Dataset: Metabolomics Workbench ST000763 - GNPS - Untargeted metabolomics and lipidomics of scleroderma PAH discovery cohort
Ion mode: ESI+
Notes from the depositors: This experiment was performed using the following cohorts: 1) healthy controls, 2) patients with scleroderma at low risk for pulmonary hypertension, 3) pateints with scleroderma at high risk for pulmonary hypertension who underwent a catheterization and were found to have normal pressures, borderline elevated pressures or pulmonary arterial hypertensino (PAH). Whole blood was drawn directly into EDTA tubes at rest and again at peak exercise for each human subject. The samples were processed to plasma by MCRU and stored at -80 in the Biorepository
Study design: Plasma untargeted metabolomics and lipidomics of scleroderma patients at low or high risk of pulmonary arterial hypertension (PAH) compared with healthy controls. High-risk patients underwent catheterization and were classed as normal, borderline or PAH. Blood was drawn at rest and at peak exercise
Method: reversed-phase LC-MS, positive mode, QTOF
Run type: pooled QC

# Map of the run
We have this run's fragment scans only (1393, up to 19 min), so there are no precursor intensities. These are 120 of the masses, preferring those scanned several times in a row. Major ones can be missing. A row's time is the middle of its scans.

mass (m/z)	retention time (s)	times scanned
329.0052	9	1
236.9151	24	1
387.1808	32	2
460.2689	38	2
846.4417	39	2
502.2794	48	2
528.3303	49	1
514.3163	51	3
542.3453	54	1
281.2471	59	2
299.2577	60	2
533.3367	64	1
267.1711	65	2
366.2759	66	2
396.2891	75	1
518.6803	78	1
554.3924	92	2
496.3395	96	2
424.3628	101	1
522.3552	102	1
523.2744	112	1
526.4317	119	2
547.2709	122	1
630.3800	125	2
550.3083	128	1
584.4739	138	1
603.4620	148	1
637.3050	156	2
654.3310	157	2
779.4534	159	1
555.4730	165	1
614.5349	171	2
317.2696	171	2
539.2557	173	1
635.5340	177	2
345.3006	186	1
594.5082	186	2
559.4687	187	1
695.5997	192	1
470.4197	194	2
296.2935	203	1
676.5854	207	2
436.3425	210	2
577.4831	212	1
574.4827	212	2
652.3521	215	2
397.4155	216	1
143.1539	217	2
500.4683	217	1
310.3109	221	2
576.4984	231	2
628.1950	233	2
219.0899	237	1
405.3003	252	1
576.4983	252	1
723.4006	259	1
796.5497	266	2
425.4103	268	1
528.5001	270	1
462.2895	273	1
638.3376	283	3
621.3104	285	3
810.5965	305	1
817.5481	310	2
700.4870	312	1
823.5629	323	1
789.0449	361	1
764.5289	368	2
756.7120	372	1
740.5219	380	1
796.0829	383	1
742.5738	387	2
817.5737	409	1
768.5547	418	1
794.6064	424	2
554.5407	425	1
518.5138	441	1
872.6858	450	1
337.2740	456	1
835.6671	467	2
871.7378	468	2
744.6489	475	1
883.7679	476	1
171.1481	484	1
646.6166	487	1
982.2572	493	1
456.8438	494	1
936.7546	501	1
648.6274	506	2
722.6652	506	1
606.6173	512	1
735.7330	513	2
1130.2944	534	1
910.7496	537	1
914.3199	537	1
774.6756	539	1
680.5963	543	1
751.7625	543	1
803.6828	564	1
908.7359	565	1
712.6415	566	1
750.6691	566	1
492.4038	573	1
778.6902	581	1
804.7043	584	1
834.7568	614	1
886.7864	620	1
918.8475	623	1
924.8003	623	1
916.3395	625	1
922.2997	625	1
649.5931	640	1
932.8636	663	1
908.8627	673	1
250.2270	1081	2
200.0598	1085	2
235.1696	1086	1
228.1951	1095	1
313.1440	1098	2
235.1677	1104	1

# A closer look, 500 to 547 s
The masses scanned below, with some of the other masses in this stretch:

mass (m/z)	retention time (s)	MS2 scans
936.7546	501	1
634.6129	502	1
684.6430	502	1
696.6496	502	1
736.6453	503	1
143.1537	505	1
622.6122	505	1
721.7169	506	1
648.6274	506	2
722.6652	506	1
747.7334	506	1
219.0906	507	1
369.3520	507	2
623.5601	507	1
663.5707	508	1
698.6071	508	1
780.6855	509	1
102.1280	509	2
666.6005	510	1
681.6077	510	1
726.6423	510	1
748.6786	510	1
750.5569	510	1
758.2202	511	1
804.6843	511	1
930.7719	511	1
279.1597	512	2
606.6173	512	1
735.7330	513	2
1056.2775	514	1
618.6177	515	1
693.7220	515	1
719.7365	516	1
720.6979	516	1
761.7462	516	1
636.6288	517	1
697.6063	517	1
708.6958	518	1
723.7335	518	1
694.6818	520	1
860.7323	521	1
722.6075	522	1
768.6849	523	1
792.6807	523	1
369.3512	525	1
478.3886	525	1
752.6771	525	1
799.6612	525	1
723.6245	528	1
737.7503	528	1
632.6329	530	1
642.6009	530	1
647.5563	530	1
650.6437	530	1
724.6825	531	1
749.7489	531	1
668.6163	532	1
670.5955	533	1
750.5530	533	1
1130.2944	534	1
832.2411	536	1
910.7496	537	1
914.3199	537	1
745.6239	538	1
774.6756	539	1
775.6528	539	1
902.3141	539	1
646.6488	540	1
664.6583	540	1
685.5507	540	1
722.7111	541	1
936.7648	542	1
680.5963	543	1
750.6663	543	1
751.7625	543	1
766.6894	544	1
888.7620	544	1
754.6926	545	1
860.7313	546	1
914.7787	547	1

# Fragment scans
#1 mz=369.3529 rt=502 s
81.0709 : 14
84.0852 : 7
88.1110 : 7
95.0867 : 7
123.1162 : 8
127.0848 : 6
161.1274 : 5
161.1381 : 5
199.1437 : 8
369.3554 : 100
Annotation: Ion formula probably C27H45+. A better scan would help confirm this.

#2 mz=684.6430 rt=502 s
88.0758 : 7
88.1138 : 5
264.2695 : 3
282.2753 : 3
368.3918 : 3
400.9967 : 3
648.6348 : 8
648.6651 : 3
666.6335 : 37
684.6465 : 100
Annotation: Candidate ion formulas, none certain: C42H87NO3P+ 0.11. Mass differences fit H2O to 666.6335. Fragments with one fitting formula: 88.0758 C4H10NO+.

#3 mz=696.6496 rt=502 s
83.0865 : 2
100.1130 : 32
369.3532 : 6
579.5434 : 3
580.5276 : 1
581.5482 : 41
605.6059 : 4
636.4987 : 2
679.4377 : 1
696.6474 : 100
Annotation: Fragments with one fitting formula: 100.1130 C6H14N+, 83.0865 C6H11+.

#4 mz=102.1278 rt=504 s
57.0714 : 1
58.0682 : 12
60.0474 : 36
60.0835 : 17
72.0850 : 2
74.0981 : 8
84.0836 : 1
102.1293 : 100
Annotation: Ion formula probably C6H16N+.

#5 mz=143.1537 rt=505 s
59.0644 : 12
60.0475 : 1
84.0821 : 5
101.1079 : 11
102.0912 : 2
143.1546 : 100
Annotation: C8H19N2+; most likely C8H18N2 as [M+H]+. No structure assigned.

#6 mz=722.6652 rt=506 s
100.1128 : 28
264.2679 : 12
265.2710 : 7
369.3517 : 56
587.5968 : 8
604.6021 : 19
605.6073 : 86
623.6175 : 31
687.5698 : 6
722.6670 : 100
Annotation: Ion formula probably C45H88NO5+.
Peak assignments: 100.1128 C6H14N+; 369.3517 C27H45+; 604.6021 C40H78NO2+; 605.6073 C44H77+; 623.6175 C44H79O+; 722.6670 C45H88NO5+ precursor

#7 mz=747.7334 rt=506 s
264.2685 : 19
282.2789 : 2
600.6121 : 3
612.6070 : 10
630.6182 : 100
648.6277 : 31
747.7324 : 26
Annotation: Tentatively the lipid Cer 48:3;O2 (C48H91NO3, [M+NH4]+).
Peak assignments: 264.2685 C18H34N+; 630.6182 C42H80NO2+; 747.7324 C48H95N2O3+ precursor

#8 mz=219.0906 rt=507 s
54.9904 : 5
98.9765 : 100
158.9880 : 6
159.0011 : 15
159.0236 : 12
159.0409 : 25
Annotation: Likely metal adduct ion.

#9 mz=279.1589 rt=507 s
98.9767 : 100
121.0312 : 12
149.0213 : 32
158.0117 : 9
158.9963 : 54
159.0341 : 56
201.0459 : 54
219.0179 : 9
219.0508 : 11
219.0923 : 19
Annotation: Likely calcium adduct ion: CaC10H27N2O4+.

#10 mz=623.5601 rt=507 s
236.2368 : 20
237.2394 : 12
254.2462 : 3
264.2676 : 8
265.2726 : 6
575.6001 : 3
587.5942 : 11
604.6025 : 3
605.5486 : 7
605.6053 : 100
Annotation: Composition C39H75O5+; not identified further. Some main peaks are unassigned, so the spectrum may be mixed.

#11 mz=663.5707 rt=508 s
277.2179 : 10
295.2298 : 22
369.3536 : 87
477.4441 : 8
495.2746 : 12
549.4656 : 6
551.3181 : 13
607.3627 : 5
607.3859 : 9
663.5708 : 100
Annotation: Tentatively CCCc1oc(CCCCCCCCC(=O)OC2CCC3(C)C(=CCC4C3CCC3(C)C(C(C)CCCC(C)C)CCC43)C2)c(C)c1C or a related isomer (C45H74O3, [M+H]+). Likely class: Steroids and steroid derivatives.
Ranked candidates for C45H74O3 [M+H]+: CCCc1oc(CCCCCCCCC(=O)OC2CCC3(C)C(=CCC4C3CCC3(C)C(C(C)CCCC(C)C)CCC43)C2)c(C)c1C (5%); none of these (95%)
Peak assignments: 277.2179 C18H29O2+; 369.3536 C27H45+; 663.5708 C45H75O3+ precursor

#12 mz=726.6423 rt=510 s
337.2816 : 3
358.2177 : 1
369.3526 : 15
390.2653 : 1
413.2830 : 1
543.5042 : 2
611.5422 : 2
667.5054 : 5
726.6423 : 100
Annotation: Ion formula probably C47H84NO4+. A better scan would help confirm this.
Peak assignments: 369.3526 C27H45+; 390.2653 C23H36NO4+; 543.5042 C36H65NO2+•; 611.5422 C41H71O3+; 726.6423 C47H84NO4+ precursor

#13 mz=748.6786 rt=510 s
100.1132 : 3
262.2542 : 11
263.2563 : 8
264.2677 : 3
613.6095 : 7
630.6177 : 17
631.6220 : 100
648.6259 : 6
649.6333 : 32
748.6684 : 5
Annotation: Ion formula probably C47H90NO5+.
Peak assignments: 262.2542 C18H32N+; 630.6177 C42H80NO2+; 631.6220 C46H79+; 649.6333 C46H81O+

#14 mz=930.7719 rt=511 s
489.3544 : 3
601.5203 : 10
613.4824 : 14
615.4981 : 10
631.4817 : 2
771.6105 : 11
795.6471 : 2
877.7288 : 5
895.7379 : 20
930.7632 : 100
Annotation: Mass differences fit H2O + NH3 to 895.7379.

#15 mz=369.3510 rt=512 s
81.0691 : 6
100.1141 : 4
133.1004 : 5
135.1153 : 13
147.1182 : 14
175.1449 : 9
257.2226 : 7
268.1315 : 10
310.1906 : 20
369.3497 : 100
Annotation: Fragments with one fitting formula: 147.1182 C11H15+.

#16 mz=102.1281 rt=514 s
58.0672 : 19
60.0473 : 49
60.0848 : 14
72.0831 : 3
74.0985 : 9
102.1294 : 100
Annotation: Ion formula probably C6H16N+.

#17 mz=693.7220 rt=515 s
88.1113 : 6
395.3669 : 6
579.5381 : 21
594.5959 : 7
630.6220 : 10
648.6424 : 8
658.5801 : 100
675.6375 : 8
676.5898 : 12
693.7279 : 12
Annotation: Likely inorganic or metal-containing ion.

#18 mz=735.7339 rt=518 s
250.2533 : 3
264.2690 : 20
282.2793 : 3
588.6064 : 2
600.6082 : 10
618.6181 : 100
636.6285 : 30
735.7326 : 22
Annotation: Tentatively the lipid Cer 47:2;O2 (C47H91NO3, [M+NH4]+).
Peak assignments: 264.2690 C18H34N+; 618.6181 C41H80NO2+; 636.6285 C41H82NO3+; 735.7326 C47H95N2O3+ precursor

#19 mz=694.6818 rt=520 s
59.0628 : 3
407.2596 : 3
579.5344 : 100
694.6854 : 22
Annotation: Likely inorganic or metal-containing ion.

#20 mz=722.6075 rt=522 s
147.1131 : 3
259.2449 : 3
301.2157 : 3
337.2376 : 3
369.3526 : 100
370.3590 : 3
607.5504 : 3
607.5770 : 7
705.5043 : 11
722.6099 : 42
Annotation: Probably CE 20:4;O2, C47H76O4, as [M+NH4]+.
Peak assignments: 369.3526 C27H45+; 722.6099 C47H80NO4+ precursor

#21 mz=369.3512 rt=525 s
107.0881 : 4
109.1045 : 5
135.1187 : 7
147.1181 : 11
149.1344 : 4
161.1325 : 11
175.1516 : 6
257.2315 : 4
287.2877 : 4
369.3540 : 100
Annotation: Composition C27H45+; not identified further.

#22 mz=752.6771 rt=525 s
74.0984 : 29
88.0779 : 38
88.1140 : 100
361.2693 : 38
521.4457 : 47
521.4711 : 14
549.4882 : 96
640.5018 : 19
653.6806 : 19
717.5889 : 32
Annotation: Ion formula probably C46H90NO6+.

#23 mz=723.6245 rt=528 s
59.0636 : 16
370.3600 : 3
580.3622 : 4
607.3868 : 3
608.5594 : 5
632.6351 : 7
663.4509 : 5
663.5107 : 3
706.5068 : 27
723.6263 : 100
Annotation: Ion formula probably C43H83N2O6+. This ion alone may not settle the call.

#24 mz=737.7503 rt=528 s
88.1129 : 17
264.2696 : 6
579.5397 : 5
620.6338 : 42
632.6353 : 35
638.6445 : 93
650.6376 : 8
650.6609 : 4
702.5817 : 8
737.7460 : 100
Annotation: Candidate ion formulas, none certain: C47H97N2O3+ 0.70. The first would be C47H96N2O3 as [M+H]+. If C47H97N2O3+: assigned product ions: 638.6445 C41H84NO3+, 620.6338 C41H82NO2+, 264.2696 C18H34N+, 88.1129 C5H14N+.

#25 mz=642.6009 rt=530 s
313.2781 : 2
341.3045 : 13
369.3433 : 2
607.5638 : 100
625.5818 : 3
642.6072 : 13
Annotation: Composition C39H80NO5+; not identified further. A better scan would help confirm this.

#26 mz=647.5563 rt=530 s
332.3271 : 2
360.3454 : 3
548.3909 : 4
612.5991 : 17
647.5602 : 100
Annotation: Ion formula probably C39H76NaO5+.

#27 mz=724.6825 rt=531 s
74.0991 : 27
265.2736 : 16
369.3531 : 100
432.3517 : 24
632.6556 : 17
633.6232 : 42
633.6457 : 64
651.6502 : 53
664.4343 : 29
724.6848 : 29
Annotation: Ion formula probably C45H90NO5+.
Peak assignments: 369.3531 C27H45+; 724.6848 C45H90NO5+ precursor

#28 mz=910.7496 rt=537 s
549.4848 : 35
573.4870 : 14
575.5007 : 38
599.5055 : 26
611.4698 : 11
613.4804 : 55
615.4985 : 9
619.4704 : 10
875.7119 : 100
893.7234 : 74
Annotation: C57H100NO7+; most likely C57H96O7 as [M+NH4]+. No structure assigned. Likely class: Glycerolipids.
Peak assignments: 573.4870 C37H65O4+; 599.5055 C39H67O4+; 611.4698 C39H63O5+; 615.4985 C39H67O5+; 875.7119 C57H95O6+; 893.7234 C57H97O7+

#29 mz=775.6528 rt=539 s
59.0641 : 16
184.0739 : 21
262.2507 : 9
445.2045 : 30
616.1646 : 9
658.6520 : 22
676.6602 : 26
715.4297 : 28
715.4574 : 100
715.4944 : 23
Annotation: Ion formula probably C47H87N2O6+. This ion alone may not settle the call.

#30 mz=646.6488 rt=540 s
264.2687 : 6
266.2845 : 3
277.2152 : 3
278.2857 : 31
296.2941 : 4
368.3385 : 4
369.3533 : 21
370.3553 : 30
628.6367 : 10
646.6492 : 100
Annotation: Composition C43H84NO2+; not identified further. A better scan would help confirm this.

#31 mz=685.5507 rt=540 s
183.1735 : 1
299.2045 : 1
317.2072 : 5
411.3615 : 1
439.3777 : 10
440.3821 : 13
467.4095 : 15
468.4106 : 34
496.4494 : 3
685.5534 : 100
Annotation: Ion formula probably C45H74NaO3+. This ion alone may not settle the call.

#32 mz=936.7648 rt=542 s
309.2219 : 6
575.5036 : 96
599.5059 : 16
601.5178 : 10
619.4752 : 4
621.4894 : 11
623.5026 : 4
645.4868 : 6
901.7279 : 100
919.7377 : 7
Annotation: Ion formula probably C59H102NO7+.
Peak assignments: 309.2219 C22H29O+; 575.5036 C37H67O4+; 599.5059 C39H67O4+; 619.4752 C41H63O4+; 621.4894 C41H65O4+; 901.7279 C59H97O6+; 919.7377 C59H99O7+

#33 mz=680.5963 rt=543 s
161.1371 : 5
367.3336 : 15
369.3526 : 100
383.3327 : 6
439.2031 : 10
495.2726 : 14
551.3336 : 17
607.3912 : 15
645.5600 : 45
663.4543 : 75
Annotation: C45H78NO3+; most likely C45H74O3 as [M+NH4]+. No structure assigned. Likely class: Steroids and steroid derivatives. A better scan would help confirm this.
Peak assignments: 369.3526 C27H45+; 383.3327 C27H43O+; 645.5600 C45H73O2+

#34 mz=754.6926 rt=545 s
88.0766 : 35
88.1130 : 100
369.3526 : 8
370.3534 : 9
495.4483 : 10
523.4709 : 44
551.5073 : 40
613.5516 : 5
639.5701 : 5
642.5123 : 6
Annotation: Composition C46H92NO6+; not identified further. Likely class: Glycerolipids. A better scan would help confirm this.
Peak assignments: 369.3526 C27H45+; 551.5073 C35H67O4+

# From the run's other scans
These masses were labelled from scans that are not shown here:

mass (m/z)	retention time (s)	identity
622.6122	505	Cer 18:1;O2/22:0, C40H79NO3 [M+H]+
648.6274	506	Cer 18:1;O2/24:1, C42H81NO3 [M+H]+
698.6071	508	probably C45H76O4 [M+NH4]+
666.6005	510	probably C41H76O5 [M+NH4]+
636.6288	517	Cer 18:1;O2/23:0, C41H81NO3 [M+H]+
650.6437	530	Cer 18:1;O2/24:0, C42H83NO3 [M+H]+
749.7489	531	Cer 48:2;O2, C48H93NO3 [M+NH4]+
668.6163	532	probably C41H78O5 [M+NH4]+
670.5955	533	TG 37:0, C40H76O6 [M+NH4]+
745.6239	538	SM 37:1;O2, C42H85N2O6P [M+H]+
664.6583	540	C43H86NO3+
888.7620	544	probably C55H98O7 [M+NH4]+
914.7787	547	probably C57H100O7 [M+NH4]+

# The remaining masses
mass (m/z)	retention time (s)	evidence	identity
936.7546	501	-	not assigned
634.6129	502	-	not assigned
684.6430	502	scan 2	not assigned
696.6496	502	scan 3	not assigned
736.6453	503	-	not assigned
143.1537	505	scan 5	probably C8H18N2 [M+H]+
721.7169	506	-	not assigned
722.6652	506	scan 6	tentatively C45H88NO5+
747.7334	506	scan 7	tentatively Cer 48:3;O2, C48H91NO3 [M+NH4]+
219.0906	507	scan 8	probably a metal adduct ion
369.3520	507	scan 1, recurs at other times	tentatively C27H45+ (perhaps background, or a peak's tail)
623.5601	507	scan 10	probably C39H75O5+ (the spectrum may be mixed)
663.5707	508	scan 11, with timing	tentatively CCCc1oc(CCCCCCCCC(=O)OC2CCC3(C)C(=CCC4C3CCC3(C)C(C(C)CCCC(C)C)CCC43)C2)c(C)c1C or an isomer, C45H74O3 [M+H]+, though it may just be [M+H-H2O]+ of the molecule that gives 698.6071 (C45H76O4)
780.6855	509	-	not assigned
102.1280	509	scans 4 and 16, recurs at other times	tentatively C6H16N+ (perhaps background, or a peak's tail)
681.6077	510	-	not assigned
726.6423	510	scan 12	tentatively C47H84NO4+
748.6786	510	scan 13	tentatively C47H90NO5+
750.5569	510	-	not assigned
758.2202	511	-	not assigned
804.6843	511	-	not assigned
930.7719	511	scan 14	not assigned
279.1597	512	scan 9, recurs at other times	probably a calcium adduct ion (perhaps background, or a peak's tail)
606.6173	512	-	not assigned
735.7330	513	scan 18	tentatively Cer 47:2;O2, C47H91NO3 [M+NH4]+
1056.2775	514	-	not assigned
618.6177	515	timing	probably [M+H-H2O]+ of the molecule that gives 636.6288 (Cer 18:1;O2/23:0)
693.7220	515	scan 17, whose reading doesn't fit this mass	not assigned
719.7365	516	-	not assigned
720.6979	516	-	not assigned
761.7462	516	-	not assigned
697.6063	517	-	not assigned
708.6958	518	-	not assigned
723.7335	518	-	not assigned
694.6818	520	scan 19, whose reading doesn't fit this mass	not assigned
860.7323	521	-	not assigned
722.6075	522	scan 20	likely CE 20:4;O2, C47H76O4 [M+NH4]+
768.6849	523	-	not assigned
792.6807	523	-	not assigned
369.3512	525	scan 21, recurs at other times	probably C27H45+ (perhaps background, or a peak's tail)
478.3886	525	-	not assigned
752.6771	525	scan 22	tentatively C46H90NO6+
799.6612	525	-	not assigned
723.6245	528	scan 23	tentatively C43H83N2O6+
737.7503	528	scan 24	not assigned
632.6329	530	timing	probably [M+H-H2O]+ of the molecule that gives 650.6437 (Cer 18:1;O2/24:0)
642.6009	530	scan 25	probably C39H80NO5+
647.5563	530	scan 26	tentatively C39H76NaO5+
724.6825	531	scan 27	tentatively C45H90NO5+
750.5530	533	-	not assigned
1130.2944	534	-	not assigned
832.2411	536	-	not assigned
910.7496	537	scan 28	probably C57H96O7 [M+NH4]+
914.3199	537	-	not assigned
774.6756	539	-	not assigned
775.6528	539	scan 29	tentatively C47H87N2O6+
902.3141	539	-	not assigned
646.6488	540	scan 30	probably C43H84NO2+
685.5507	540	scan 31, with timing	probably [M+Na]+ of the molecule that gives 680.5963 (C45H74O3)
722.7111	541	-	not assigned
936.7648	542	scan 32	tentatively C59H102NO7+
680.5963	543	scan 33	probably C45H74O3 [M+NH4]+
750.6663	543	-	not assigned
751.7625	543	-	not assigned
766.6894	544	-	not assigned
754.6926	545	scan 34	probably C46H92NO6+
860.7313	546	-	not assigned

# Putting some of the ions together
- At 517 s, 2 masses probably come from one molecule, Cer 18:1;O2/23:0 (C41H81NO3): 636.6288 [M+H]+ and 618.6177 [M+H-H2O]+.
- At 530 s, 2 masses probably come from one molecule, Cer 18:1;O2/24:0 (C42H83NO3): 650.6437 [M+H]+ and 632.6329 [M+H-H2O]+.
- At 543 s, 2 masses probably come from one molecule, C45H74O3: 680.5963 [M+NH4]+ and 685.5507 [M+Na]+.